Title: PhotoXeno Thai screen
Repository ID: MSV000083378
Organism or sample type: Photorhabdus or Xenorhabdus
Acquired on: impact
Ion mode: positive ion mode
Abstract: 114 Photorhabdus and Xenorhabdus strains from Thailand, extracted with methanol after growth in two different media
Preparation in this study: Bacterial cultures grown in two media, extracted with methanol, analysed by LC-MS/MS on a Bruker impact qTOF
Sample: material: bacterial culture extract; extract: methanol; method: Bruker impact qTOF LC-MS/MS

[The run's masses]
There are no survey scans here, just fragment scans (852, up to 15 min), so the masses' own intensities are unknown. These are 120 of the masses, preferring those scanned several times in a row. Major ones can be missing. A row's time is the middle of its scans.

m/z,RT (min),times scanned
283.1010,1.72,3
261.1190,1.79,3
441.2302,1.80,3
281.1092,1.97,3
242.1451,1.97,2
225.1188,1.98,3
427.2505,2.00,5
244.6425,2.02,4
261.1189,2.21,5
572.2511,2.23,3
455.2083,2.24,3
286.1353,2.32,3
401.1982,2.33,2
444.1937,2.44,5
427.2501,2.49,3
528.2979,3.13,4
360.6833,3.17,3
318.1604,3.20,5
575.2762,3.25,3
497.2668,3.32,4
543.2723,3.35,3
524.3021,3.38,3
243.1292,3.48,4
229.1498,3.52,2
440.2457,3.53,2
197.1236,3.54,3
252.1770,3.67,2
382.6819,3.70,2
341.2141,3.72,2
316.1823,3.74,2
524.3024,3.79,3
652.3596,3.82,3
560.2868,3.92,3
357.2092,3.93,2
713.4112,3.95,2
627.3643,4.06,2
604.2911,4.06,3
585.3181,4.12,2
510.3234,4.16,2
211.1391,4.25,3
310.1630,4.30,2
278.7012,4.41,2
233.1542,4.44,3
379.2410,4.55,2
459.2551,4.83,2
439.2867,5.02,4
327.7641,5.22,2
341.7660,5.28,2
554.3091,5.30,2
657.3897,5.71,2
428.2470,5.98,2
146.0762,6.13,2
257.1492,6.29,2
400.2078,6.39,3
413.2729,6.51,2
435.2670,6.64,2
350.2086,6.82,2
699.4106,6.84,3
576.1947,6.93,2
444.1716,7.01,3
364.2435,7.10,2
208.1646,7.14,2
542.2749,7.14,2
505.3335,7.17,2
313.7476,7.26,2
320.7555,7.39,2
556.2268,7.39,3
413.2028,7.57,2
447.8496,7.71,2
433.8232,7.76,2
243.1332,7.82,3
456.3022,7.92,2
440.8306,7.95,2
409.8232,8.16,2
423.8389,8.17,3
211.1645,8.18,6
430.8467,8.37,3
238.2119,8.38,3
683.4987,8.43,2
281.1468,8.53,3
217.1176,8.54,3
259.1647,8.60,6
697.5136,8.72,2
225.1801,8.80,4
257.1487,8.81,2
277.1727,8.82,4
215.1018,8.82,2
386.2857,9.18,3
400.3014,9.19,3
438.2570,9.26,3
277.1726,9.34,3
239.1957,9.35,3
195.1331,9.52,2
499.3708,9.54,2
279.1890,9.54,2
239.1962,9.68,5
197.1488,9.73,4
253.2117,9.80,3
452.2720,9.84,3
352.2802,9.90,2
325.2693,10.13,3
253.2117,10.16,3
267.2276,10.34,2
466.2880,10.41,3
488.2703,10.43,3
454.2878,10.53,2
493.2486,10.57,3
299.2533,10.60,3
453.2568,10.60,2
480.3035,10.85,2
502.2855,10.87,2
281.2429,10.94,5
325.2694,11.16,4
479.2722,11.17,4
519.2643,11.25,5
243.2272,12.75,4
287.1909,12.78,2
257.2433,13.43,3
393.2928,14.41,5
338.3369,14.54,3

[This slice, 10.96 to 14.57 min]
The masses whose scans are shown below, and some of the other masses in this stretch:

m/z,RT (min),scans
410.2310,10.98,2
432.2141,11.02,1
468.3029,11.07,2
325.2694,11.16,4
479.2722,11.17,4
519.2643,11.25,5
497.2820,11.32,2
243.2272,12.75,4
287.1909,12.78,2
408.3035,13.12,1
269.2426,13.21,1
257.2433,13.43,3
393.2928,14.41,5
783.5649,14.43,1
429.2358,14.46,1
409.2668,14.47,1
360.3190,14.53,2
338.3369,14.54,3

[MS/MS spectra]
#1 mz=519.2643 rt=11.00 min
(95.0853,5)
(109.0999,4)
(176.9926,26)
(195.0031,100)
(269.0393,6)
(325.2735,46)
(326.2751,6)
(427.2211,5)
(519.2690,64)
C23H45NaO9P+; most likely C23H45O9P as [M+Na]+. No structure assigned. (p = 0.99). Likely class: Glycerophospholipids.
Assigned peaks: 519.2690 C23H45NaO9P+ precursor | 325.2735 C20H37O3+ | 95.0853 C7H11+

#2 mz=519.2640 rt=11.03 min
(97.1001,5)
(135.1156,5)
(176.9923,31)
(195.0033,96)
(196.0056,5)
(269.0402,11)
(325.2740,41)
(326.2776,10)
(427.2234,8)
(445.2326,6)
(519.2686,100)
C23H45NaO9P+; most likely C23H45O9P as [M+Na]+. No structure assigned. (p = 0.97). Likely class: Glycerophospholipids.
Assigned peaks: 519.2686 C23H45NaO9P+ precursor | 325.2740 C20H37O3+ | 135.1156 C10H15+ | 97.1001 C7H13+

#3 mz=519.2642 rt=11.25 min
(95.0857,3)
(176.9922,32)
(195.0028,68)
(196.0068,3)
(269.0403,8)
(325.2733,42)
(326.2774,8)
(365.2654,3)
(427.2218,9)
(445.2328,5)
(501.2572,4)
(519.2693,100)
C23H45NaO9P+; most likely C23H45O9P as [M+Na]+. No structure assigned. (p = 0.98). Likely class: Glycerophospholipids.
Assigned peaks: 519.2693 C23H45NaO9P+ precursor | 501.2572 C23H43NaO8P+ | 325.2733 C20H37O3+ | 95.0857 C7H11+

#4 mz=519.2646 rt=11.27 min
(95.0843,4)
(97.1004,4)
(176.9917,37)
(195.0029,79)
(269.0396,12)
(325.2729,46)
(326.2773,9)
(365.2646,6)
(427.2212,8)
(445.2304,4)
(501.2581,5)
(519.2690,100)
C23H45NaO9P+; most likely C23H45O9P as [M+Na]+. No structure assigned. (p = 0.98). Likely class: Glycerophospholipids.
Assigned peaks: 519.2690 C23H45NaO9P+ precursor | 501.2581 C23H43NaO8P+ | 97.1004 C7H13+

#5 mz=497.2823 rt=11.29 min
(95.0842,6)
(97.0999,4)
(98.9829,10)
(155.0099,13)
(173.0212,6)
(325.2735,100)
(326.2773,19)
This mass peaks at the same time as that of scan 1, and together they fit one molecule, C23H45O9P, as [M+Na]+ there and [M+H]+ here. The ion is then C23H46O9P+.
Assigned peaks: 325.2735 C20H37O3+ | 155.0099 C3H8O5P+ | 98.9829 H4O4P+ | 97.0999 C7H13+ | 95.0842 C7H11+

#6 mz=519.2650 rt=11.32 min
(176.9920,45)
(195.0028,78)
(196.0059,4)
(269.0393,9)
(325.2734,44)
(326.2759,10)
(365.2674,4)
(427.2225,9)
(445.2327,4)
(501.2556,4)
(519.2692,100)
C23H45NaO9P+; most likely C23H45O9P as [M+Na]+. No structure assigned. (p = 0.99). Likely class: Glycerophospholipids.
Assigned peaks: 519.2692 C23H45NaO9P+ precursor | 501.2556 C23H43NaO8P+ | 325.2734 C20H37O3+

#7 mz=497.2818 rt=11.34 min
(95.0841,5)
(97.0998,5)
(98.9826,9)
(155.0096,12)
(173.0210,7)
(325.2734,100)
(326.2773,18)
This mass peaks at the same time as that of scan 1, and the two masses fit one molecule, C23H45O9P, as [M+Na]+ there and [M+H]+ here. So this ion is probably C23H46O9P+.
Assigned peaks: 325.2734 C20H37O3+ | 155.0096 C3H8O5P+ | 98.9826 H4O4P+ | 97.0998 C7H13+ | 95.0841 C7H11+

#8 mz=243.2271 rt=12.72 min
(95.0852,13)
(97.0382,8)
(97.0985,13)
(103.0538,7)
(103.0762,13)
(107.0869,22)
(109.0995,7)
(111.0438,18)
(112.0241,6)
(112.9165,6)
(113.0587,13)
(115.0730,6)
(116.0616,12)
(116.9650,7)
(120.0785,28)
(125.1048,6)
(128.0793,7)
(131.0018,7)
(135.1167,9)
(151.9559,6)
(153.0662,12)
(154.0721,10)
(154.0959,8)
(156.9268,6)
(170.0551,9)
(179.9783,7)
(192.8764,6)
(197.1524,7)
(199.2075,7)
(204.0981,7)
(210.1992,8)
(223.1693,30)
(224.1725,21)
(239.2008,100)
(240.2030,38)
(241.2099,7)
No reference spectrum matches. No confident formula.

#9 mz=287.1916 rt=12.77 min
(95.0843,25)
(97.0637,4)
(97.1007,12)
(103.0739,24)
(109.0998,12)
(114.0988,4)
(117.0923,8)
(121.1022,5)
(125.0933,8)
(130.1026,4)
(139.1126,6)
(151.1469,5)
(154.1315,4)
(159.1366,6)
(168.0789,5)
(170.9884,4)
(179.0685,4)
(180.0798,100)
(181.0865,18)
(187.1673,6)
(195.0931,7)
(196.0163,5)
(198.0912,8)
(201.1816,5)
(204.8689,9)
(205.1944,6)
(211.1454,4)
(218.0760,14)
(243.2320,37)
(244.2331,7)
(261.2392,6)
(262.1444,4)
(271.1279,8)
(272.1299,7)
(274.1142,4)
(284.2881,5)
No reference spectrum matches. No confident formula. Small ions: 139.1126 C9H15O+.

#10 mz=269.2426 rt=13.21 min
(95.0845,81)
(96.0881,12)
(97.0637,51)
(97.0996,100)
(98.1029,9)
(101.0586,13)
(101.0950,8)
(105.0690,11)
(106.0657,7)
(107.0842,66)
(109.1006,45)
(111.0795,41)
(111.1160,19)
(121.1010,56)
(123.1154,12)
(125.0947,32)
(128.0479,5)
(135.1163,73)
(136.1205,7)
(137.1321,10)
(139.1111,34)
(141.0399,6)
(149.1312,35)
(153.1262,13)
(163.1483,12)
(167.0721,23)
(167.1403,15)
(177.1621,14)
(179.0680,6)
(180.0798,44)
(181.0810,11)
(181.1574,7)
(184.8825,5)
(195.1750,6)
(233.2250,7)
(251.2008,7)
The ion is C17H33O2+. (p = 1.00).
Assigned peaks: 233.2250 C17H29+ | 195.1750 C13H23O+ | 181.1574 C12H21O+ | 167.1403 C11H19O+ | 153.1262 C10H17O+ | 139.1111 C9H15O+ | 137.1321 C10H17+ | 135.1163 C10H15+ | 125.0947 C8H13O+ | 123.1154 C9H15+ | 121.1010 C9H13+ | 111.1160 C8H15+ | 111.0795 C7H11O+ | 109.1006 C8H13+ | 107.0842 C8H11+ | 105.0690 C8H9+ | 101.0950 C6H13O+ | 101.0586 C5H9O2+ | 97.0996 C7H13+ | 97.0637 C6H9O+ | 95.0845 C7H11+

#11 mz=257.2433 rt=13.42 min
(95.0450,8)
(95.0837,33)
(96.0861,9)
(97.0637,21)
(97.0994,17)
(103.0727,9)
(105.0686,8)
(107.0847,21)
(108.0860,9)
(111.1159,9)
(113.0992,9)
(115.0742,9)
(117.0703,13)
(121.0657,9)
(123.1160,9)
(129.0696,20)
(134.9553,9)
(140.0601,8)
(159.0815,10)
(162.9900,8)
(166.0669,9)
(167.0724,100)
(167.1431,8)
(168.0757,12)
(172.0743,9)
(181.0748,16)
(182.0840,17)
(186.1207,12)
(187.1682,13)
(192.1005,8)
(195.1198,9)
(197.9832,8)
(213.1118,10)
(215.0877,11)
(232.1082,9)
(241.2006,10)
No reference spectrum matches. No confident formula. Small ions: 97.0994 C7H13+.

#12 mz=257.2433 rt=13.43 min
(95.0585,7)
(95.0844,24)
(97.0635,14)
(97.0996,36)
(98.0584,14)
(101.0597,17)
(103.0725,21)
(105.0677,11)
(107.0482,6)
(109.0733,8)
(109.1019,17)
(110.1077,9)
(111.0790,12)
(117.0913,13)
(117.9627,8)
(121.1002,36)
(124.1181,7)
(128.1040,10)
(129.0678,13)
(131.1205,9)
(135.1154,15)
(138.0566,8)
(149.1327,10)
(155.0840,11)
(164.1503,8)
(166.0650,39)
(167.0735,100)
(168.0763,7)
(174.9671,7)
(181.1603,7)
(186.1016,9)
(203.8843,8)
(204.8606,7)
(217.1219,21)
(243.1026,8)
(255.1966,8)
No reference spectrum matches. No confident formula. Small ions: 97.0996 C7H13+.

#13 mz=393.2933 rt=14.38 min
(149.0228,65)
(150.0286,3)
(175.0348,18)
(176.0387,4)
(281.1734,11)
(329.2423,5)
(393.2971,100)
Best ion formula, uncertain: C24H41O4+. A better scan would help confirm this. (p = 0.81).
Assigned peaks: 393.2971 C24H41O4+ precursor | 329.2423 C22H33O2+ | 281.1734 C16H25O4+ | 149.0228 C8H5O3+

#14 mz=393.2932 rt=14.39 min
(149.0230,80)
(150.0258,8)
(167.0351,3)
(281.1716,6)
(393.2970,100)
C22H42NaO4+; most likely C22H42O4 as [M+Na]+. No structure assigned.

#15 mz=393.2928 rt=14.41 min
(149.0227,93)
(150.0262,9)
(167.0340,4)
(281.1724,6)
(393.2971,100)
C22H42NaO4+; most likely C22H42O4 as [M+Na]+. No structure assigned.

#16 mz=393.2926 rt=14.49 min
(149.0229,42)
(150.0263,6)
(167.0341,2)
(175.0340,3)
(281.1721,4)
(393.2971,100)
C22H42NaO4+; most likely C22H42O4 as [M+Na]+. No structure assigned.

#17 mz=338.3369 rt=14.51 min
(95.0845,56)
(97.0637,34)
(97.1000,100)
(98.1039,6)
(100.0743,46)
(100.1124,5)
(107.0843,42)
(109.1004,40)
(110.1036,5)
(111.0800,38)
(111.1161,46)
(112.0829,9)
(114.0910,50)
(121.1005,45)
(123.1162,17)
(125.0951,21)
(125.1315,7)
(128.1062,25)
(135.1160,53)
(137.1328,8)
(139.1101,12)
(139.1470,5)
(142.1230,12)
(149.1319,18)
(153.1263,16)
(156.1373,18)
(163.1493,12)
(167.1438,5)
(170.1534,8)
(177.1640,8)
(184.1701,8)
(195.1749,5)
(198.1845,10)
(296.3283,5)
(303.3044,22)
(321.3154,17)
A weak lead: FA 22:1 amide, C22H43NO, [M+H]+. (p = 0.51).
Assigned peaks: 321.3154 C22H41O+ | 303.3044 C22H39+ | 296.3283 C20H42N+ | 198.1845 C12H24NO+ | 195.1749 C13H23O+ | 184.1701 C11H22NO+ | 177.1640 C13H21+ | 170.1534 C10H20NO+ | 167.1438 C11H19O+ | 156.1373 C9H18NO+ | 153.1263 C10H17O+ | 149.1319 C11H17+ | 142.1230 C8H16NO+ | 139.1470 C10H19+ | 139.1101 C9H15O+ | 137.1328 C10H17+ | 135.1160 C10H15+ | 128.1062 C7H14NO+ | 125.1315 C9H17+ | 125.0951 C8H13O+ | 123.1162 C9H15+ | 121.1005 C9H13+ | 114.0910 C6H12NO+ | 111.1161 C8H15+ | 111.0800 C7H11O+ | 109.1004 C8H13+ | 107.0843 C8H11+ | 100.1124 C6H14N+ | 100.0743 C5H10NO+ | 97.1000 C7H13+ | 97.0637 C6H9O+ | 95.0845 C7H11+

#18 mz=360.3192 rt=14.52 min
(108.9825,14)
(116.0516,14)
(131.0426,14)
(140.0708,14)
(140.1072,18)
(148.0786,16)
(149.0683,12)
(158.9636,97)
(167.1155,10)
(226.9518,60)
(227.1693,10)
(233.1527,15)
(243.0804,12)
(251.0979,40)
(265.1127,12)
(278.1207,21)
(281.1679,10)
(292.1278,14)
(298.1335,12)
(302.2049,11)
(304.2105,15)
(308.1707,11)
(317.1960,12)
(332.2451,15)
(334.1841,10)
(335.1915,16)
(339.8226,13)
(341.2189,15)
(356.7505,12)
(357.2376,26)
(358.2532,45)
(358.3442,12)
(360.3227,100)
Appears at about the same time as scan 17, and the two masses fit one molecule, C22H43NO, as [M+H]+ there and [M+Na]+ here. That would make the ion C22H43NNaO+.

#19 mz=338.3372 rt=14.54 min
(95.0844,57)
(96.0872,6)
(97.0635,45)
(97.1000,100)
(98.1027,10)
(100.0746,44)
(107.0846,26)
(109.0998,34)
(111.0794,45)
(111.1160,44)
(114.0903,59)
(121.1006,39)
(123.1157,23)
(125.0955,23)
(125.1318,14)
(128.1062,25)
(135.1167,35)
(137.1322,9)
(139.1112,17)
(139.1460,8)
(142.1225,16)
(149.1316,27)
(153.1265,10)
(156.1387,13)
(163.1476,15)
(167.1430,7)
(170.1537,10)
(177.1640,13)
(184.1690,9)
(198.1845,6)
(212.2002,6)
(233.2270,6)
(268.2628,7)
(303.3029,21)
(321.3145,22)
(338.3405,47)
A weak lead: FA 22:1 amide, C22H43NO, [M+H]+. (p = 0.51).
Assigned peaks: 338.3405 C22H44NO+ precursor | 321.3145 C22H41O+ | 303.3029 C22H39+ | 268.2628 C17H34NO+ | 212.2002 C13H26NO+ | 198.1845 C12H24NO+ | 184.1690 C11H22NO+ | 177.1640 C13H21+ | 170.1537 C10H20NO+ | 167.1430 C11H19O+ | 163.1476 C12H19+ | 156.1387 C9H18NO+ | 153.1265 C10H17O+ | 149.1316 C11H17+ | 142.1225 C8H16NO+ | 139.1460 C10H19+ | 139.1112 C9H15O+ | 137.1322 C10H17+ | 135.1167 C10H15+ | 128.1062 C7H14NO+ | 125.1318 C9H17+ | 125.0955 C8H13O+ | 123.1157 C9H15+ | 121.1006 C9H13+ | 114.0903 C6H12NO+ | 111.1160 C8H15+ | 111.0794 C7H11O+ | 109.0998 C8H13+ | 107.0846 C8H11+ | 100.0746 C5H10NO+ | 97.1000 C7H13+ | 97.0635 C6H9O+ | 95.0844 C7H11+

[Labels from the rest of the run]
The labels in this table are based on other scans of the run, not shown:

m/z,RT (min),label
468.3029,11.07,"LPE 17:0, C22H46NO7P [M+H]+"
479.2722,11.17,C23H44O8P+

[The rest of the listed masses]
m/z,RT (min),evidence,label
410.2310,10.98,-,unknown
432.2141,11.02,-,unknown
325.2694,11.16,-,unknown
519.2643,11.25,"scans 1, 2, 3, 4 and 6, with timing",probably [M+Na]+ of the molecule that gives 497.2820 (C23H45O9P)
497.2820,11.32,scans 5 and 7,probably C23H45O9P [M+H]+
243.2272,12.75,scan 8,unknown
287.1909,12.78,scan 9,unknown
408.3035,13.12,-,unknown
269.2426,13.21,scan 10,C17H33O2+
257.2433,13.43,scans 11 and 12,unknown
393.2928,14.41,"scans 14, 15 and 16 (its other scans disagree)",probably C22H42O4 [M+Na]+
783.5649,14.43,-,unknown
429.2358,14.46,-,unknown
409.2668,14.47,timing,probably [M+K]+ of the molecule that gives 393.2928 (C22H42O4)
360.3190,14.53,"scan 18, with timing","probably [M+Na]+ of the molecule that gives 338.3369 (tentatively FA 22:1 amide), usually a lab contaminant"
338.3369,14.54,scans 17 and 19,"tentatively FA 22:1 amide, C22H43NO [M+H]+, usually a lab contaminant"

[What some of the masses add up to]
- At 11.32 min, 2 masses probably come from one molecule, C23H45O9P: 497.2820 [M+H]+ and 519.2643 [M+Na]+.
- At 14.41 min, 2 masses probably come from one molecule, C22H42O4: 393.2928 [M+Na]+ and 409.2668 [M+K]+.
- At 14.54 min, 2 masses probably come from one molecule, tentatively FA 22:1 amide (C22H43NO), usually a lab contaminant: 338.3369 [M+H]+ and 360.3190 [M+Na]+.